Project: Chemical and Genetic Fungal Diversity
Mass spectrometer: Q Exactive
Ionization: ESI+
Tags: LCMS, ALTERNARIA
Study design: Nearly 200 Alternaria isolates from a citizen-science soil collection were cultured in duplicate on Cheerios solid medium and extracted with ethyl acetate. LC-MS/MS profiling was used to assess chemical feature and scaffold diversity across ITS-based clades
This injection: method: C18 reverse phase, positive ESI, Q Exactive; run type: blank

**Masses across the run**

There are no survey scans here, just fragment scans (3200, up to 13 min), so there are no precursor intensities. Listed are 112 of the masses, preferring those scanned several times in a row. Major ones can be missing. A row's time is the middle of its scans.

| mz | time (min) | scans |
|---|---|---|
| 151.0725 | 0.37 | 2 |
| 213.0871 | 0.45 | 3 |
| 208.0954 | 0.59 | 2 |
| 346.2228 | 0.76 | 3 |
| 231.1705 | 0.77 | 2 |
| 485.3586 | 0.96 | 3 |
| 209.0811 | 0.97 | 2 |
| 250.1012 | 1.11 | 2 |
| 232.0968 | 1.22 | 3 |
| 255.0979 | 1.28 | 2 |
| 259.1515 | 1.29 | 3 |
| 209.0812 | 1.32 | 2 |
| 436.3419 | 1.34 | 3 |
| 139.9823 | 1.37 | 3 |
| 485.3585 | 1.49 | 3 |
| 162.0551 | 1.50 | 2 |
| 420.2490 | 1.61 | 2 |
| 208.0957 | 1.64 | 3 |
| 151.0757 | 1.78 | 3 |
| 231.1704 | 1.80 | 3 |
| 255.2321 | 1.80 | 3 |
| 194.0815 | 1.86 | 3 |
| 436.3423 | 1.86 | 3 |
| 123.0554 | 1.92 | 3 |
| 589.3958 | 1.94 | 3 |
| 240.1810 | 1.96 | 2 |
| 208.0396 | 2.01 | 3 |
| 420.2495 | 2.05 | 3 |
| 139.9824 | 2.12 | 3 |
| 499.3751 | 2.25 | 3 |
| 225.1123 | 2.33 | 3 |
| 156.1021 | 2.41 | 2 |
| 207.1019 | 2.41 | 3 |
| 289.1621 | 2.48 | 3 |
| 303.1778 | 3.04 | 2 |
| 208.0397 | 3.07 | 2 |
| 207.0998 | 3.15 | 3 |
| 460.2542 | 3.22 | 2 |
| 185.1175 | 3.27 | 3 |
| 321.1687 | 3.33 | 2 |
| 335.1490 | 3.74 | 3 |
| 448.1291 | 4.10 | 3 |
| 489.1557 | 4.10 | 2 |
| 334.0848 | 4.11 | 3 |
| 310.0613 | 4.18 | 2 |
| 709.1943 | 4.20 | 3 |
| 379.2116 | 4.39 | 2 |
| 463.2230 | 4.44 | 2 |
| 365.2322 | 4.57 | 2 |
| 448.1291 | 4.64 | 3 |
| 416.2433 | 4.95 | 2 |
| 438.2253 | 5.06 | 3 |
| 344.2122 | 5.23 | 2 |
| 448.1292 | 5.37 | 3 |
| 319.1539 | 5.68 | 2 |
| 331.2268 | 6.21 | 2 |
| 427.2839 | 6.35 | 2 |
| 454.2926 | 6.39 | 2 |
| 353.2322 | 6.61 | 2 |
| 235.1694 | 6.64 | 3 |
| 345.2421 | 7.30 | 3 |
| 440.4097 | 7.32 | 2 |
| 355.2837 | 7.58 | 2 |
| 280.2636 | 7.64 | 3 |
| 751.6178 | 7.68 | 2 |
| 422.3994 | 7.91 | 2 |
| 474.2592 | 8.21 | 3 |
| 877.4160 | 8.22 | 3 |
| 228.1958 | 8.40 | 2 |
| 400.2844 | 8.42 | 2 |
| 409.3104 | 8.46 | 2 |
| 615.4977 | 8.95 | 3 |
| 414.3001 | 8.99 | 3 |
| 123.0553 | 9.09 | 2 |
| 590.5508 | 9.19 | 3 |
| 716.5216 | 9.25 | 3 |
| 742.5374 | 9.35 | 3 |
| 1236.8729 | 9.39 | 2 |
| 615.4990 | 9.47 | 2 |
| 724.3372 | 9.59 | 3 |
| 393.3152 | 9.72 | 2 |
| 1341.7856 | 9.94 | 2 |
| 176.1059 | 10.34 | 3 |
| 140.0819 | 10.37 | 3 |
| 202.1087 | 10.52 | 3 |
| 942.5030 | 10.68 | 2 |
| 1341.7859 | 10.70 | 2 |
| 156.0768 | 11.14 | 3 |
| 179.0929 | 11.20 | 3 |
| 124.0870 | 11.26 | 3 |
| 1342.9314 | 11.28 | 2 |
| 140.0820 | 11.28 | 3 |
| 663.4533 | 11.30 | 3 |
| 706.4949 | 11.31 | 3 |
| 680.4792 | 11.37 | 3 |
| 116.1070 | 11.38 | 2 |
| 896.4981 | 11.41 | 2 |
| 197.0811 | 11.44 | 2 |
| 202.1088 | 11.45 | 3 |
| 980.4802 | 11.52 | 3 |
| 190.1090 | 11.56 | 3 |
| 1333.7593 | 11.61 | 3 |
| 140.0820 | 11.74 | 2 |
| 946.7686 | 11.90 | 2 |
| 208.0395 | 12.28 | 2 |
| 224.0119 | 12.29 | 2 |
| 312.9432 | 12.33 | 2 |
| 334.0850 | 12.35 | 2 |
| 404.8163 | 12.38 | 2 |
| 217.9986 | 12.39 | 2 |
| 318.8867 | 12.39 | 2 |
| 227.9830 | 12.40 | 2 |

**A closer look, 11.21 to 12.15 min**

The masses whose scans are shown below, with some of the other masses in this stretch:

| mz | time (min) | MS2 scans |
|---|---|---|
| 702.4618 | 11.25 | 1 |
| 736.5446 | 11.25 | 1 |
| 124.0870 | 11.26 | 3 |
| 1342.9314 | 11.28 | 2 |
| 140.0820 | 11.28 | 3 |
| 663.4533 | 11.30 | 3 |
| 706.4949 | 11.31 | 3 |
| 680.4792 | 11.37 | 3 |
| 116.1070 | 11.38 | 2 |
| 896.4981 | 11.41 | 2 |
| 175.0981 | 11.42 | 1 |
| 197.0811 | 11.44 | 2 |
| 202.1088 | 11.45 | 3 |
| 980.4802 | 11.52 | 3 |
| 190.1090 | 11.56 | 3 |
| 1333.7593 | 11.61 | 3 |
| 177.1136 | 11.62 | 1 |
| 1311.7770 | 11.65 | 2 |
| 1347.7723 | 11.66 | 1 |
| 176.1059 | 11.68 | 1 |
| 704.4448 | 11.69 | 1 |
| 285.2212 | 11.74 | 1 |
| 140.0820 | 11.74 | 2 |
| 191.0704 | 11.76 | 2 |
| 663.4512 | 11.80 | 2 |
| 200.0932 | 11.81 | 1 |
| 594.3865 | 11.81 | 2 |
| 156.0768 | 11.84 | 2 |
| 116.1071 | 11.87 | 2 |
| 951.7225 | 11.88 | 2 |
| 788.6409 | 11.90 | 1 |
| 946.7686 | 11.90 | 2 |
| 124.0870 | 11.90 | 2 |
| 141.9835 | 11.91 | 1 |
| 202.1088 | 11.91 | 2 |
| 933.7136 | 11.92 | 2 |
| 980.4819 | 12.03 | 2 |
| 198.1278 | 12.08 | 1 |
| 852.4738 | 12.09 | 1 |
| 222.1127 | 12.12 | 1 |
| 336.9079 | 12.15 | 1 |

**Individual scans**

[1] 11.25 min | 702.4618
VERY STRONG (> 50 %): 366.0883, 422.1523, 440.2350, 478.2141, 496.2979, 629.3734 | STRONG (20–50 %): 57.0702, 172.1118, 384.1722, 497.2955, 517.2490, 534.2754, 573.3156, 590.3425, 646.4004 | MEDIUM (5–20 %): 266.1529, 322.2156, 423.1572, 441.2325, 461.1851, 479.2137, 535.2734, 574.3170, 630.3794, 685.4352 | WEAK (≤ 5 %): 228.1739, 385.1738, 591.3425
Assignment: Best ion formula, uncertain: C42H66NNaO4P+. Another ion of the same compound would help confirm this. (p = 0.76).
Assigned peaks:
- 57.0702 = C4H9+
- 172.1118 = C12H14N+
- 228.1739 = C16H22N+
- 322.2156 = C22H28NO+
- 440.2350 = C26H35NO3P+
- 461.1851 = C26H31NaO4P+
- 496.2979 = C30H43NO3P+
- 517.2490 = C30H39NaO4P+
- 534.2754 = C30H42NNaO4P+
- 629.3734 = C38H55NaO4P+ (loss of C4H11N)
- 646.4004 = C38H58NNaO4P+ (loss of C4H8)
- 685.4352 = C42H63NaO4P+ (loss of NH3)

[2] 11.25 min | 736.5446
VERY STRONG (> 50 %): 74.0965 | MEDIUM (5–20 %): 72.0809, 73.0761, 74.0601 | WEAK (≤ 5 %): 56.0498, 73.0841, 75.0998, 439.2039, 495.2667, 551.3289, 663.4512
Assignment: Fragments with one fitting formula: 74.0965 C4H12N+, 74.0601 C3H8NO+, 73.0761 C3H9N2+, 72.0809 C4H10N+. Ranked ion formulas (unconfirmed): C39H75N3NaO8+, score 0.10.

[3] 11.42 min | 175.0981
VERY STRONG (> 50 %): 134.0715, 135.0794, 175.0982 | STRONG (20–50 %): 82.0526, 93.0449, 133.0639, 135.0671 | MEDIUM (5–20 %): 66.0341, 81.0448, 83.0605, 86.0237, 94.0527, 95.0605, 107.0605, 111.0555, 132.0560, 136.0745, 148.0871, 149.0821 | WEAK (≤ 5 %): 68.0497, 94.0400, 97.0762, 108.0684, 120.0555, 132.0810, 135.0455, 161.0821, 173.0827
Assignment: Ion formula C9H11N4+; adduct and structure open. (p = 0.99).
Assigned peaks:
- 66.0341 = C4H4N+
- 68.0497 = C4H6N+
- 81.0448 = C4H5N2+ (loss of C5H6N2)
- 83.0605 = C4H7N2+ (loss of C5H4N2)
- 93.0449 = C5H5N2+ (loss of C4H6N2)
- 94.0400 = C4H4N3+ (loss of C5H7N)
- 95.0605 = C5H7N2+ (loss of C4H4N2)
- 107.0605 = C6H7N2+ (loss of C3H4N2)
- 120.0555 = C6H6N3+ (loss of C3H5N)
- 132.0560 = C7H6N3+ (loss of C2H5N)
- 133.0639 = C7H7N3+•
- 134.0715 = C7H8N3+ (loss of C2H3N)
- 135.0671 = C6H7N4+ (loss of C3H4)
- 135.0794 = C7H9N3+•
- 136.0745 = C6H8N4+•
- 148.0871 = C8H10N3+ (loss of HCN)
- 149.0821 = C7H9N4+ (loss of C2H2)
- 175.0982 = C9H11N4+ (precursor)

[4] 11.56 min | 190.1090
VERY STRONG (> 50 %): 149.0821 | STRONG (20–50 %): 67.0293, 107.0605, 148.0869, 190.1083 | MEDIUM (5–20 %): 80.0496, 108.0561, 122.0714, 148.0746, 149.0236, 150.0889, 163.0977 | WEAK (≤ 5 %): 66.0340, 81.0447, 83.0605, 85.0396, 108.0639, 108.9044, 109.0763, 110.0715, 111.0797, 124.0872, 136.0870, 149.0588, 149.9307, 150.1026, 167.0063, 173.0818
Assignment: Ion formula C9H12N5+; adduct and structure open. (p = 0.99).
Assigned peaks:
- 66.0340 = C4H4N+
- 67.0293 = C3H3N2+
- 80.0496 = C5H6N+
- 107.0605 = C6H7N2+ (loss of C3H5N3)
- 108.0561 = C5H6N3+ (loss of C4H6N2)
- 122.0714 = C6H8N3+ (loss of C3H4N2)
- 148.0869 = C8H10N3+ (loss of CH2N2)
- 149.0821 = C7H9N4+ (loss of C2H3N)
- 163.0977 = C8H11N4+ (loss of HCN)
- 173.0818 = C9H9N4+ (loss of NH3)
- 190.1083 = C9H12N5+ (precursor)

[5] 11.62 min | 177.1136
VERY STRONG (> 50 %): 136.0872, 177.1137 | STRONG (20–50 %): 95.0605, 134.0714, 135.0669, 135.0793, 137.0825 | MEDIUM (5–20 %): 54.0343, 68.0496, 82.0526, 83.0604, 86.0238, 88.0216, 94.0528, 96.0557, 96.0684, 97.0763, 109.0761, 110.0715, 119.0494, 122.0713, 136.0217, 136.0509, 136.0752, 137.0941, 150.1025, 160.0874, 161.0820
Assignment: Best ion formula, uncertain: C9H13N4+. (p = 0.59).
Assigned peaks:
- 54.0343 = C3H4N+
- 68.0496 = C4H6N+
- 83.0604 = C4H7N2+ (loss of C5H6N2)
- 95.0605 = C5H7N2+ (loss of C4H6N2)
- 96.0557 = C4H6N3+ (loss of C5H7N)
- 97.0763 = C5H9N2+ (loss of C4H4N2)
- 109.0761 = C6H9N2+ (loss of C3H4N2)
- 110.0715 = C5H8N3+ (loss of C4H5N)
- 122.0713 = C6H8N3+ (loss of C3H5N)
- 134.0714 = C7H8N3+ (loss of C2H5N)
- 135.0669 = C6H7N4+ (loss of C3H6)
- 135.0793 = C7H9N3+•
- 136.0752 = C6H8N4+•
- 136.0872 = C7H10N3+ (loss of C2H3N)
- 137.0825 = C6H9N4+ (loss of C3H4)
- 150.1025 = C8H12N3+ (loss of HCN)
- 160.0874 = C9H10N3+ (loss of NH3)
- 161.0820 = C8H9N4+ (loss of CH4)
- 177.1137 = C9H13N4+ (precursor)

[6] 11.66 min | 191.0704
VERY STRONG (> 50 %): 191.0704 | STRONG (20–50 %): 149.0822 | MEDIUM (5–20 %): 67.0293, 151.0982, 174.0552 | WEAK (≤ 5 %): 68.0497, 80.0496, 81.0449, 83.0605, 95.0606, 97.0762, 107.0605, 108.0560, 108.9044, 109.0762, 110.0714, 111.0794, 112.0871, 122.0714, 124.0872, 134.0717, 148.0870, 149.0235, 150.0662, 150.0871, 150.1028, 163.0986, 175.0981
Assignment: Best ion formula, uncertain: C11H11O3+. Another ion of the same compound would help confirm this.

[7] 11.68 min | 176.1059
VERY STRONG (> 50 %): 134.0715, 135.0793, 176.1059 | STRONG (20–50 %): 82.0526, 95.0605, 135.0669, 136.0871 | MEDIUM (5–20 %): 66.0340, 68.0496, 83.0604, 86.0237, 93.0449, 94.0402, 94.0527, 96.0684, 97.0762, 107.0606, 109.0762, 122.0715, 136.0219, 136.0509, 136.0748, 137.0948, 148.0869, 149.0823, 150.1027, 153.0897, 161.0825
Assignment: Fragments with one fitting formula: 161.0825 C8H9N4+, 149.0823 C7H9N4+, 148.0869 C8H10N3+, 136.0871 C7H10N3+, 135.0669 C6H7N4+, 134.0715 C7H8N3+, 122.0715 C6H8N3+, 109.0762 C6H9N2+, 107.0606 C6H7N2+, 68.0496 C4H6N+, 66.0340 C4H4N+.

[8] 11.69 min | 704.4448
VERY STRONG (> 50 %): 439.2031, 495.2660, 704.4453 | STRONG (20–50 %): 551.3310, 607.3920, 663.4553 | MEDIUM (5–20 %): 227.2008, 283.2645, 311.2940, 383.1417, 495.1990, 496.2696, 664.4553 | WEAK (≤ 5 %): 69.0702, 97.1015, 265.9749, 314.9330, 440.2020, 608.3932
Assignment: Best ion formula, uncertain: C36H63N3NaO9+. This scan alone may not settle the call.

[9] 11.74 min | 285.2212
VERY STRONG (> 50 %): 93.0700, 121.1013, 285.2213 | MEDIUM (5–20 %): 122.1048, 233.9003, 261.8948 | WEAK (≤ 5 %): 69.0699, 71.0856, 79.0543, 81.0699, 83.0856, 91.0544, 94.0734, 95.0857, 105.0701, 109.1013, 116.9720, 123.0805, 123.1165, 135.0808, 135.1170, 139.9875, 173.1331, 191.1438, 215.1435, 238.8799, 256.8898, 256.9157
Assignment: Ion formula C20H29O+; adduct and structure open. (p = 0.99).
Assigned peaks:
- 79.0543 = C6H7+
- 93.0700 = C7H9+
- 121.1013 = C9H13+
- 285.2213 = C20H29O+ (precursor)

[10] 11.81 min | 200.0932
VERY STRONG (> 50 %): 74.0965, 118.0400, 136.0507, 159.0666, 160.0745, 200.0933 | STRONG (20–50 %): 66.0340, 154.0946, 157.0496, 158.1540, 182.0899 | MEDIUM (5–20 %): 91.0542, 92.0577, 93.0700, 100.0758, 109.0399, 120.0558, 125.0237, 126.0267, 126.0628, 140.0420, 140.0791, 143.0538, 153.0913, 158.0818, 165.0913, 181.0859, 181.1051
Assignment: Best ion formula, uncertain: C10H10N5+.

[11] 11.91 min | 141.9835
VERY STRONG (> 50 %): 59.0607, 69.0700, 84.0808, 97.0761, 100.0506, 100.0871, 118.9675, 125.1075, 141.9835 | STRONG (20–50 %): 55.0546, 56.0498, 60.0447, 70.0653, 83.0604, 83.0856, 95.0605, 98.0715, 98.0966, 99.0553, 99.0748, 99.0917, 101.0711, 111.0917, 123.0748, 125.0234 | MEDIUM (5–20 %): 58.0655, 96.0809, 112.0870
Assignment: No annotation.

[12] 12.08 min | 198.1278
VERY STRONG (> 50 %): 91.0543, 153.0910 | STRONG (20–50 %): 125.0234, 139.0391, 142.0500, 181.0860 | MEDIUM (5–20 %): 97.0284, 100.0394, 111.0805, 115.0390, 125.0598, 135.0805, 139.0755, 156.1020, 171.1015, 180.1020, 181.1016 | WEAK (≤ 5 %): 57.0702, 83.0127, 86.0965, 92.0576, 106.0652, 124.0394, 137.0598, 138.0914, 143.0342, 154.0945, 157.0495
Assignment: Ion formula C14H16N+; adduct and structure open.

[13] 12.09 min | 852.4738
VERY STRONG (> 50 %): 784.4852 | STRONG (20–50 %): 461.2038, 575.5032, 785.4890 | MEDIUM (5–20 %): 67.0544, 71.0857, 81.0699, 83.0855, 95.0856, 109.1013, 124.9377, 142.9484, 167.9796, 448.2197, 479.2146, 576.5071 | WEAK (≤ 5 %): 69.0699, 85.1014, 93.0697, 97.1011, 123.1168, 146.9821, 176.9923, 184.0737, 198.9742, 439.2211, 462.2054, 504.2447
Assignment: Fragments with one fitting formula: 109.1013 C8H13+, 95.0856 C7H11+, 83.0855 C6H11+, 81.0699 C6H9+, 71.0857 C5H11+, 67.0544 C5H7+.

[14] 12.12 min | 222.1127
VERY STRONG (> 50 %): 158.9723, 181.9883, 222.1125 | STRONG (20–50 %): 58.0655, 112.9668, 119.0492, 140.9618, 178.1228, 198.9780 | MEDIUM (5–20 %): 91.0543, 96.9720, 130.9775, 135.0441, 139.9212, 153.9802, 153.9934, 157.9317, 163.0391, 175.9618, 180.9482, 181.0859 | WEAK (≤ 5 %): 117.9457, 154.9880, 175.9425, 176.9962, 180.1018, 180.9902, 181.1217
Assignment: Best ion formula, uncertain: C12H16NO3+. Some main peaks are unassigned, so the spectrum may be mixed.

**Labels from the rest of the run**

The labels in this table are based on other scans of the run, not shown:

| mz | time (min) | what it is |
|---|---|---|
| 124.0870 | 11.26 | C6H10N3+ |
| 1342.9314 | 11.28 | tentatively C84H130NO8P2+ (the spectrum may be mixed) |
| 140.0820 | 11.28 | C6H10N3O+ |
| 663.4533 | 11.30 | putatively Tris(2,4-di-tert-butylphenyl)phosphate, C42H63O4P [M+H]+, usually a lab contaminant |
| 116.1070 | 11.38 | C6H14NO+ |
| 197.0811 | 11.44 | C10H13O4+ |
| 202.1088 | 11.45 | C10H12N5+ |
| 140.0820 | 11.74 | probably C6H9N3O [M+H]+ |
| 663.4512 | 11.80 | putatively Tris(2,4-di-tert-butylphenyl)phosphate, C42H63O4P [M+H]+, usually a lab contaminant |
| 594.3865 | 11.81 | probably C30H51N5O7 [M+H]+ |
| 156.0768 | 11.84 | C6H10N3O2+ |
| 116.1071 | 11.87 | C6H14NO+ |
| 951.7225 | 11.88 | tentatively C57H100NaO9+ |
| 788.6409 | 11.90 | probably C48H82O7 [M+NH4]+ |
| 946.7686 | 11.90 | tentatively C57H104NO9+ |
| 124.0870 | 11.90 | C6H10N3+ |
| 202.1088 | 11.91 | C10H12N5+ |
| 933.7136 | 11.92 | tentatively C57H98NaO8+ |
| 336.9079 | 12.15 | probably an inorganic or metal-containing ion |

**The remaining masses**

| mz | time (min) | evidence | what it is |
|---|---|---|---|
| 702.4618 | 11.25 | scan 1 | tentatively C42H66NNaO4P+ |
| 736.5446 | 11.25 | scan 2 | unlabelled |
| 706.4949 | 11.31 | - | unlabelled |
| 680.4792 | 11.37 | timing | probably [M+NH4]+ of the molecule that gives 663.4533 (putatively Tris(2,4-di-tert-butylphenyl)phosphate), usually a lab contaminant |
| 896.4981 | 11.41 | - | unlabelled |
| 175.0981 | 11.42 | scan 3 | C9H11N4+ |
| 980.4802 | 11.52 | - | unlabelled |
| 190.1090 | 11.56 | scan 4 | C9H12N5+ |
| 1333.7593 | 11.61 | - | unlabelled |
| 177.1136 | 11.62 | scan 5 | tentatively C9H13N4+ |
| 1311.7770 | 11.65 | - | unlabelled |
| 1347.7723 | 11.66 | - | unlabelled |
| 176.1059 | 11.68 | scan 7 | unlabelled |
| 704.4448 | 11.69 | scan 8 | tentatively C36H63N3NaO9+ |
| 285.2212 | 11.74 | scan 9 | C20H29O+ |
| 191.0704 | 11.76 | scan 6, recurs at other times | tentatively C11H11O3+ (perhaps background, or a peak's tail) |
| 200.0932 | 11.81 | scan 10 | tentatively C10H10N5+ |
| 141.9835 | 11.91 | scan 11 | unlabelled |
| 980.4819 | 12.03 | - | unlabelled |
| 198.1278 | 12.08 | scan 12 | probably C14H16N+ |
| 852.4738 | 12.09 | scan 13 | unlabelled |
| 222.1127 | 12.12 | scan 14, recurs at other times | tentatively C12H16NO3+ (the spectrum may be mixed) (perhaps background, or a peak's tail) |

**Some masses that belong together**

- At 11.30 min, 2 masses probably come from one molecule, putatively Tris(2,4-di-tert-butylphenyl)phosphate (C42H63O4P), usually a lab contaminant: 663.4533 [M+H]+ and 680.4792 [M+NH4]+.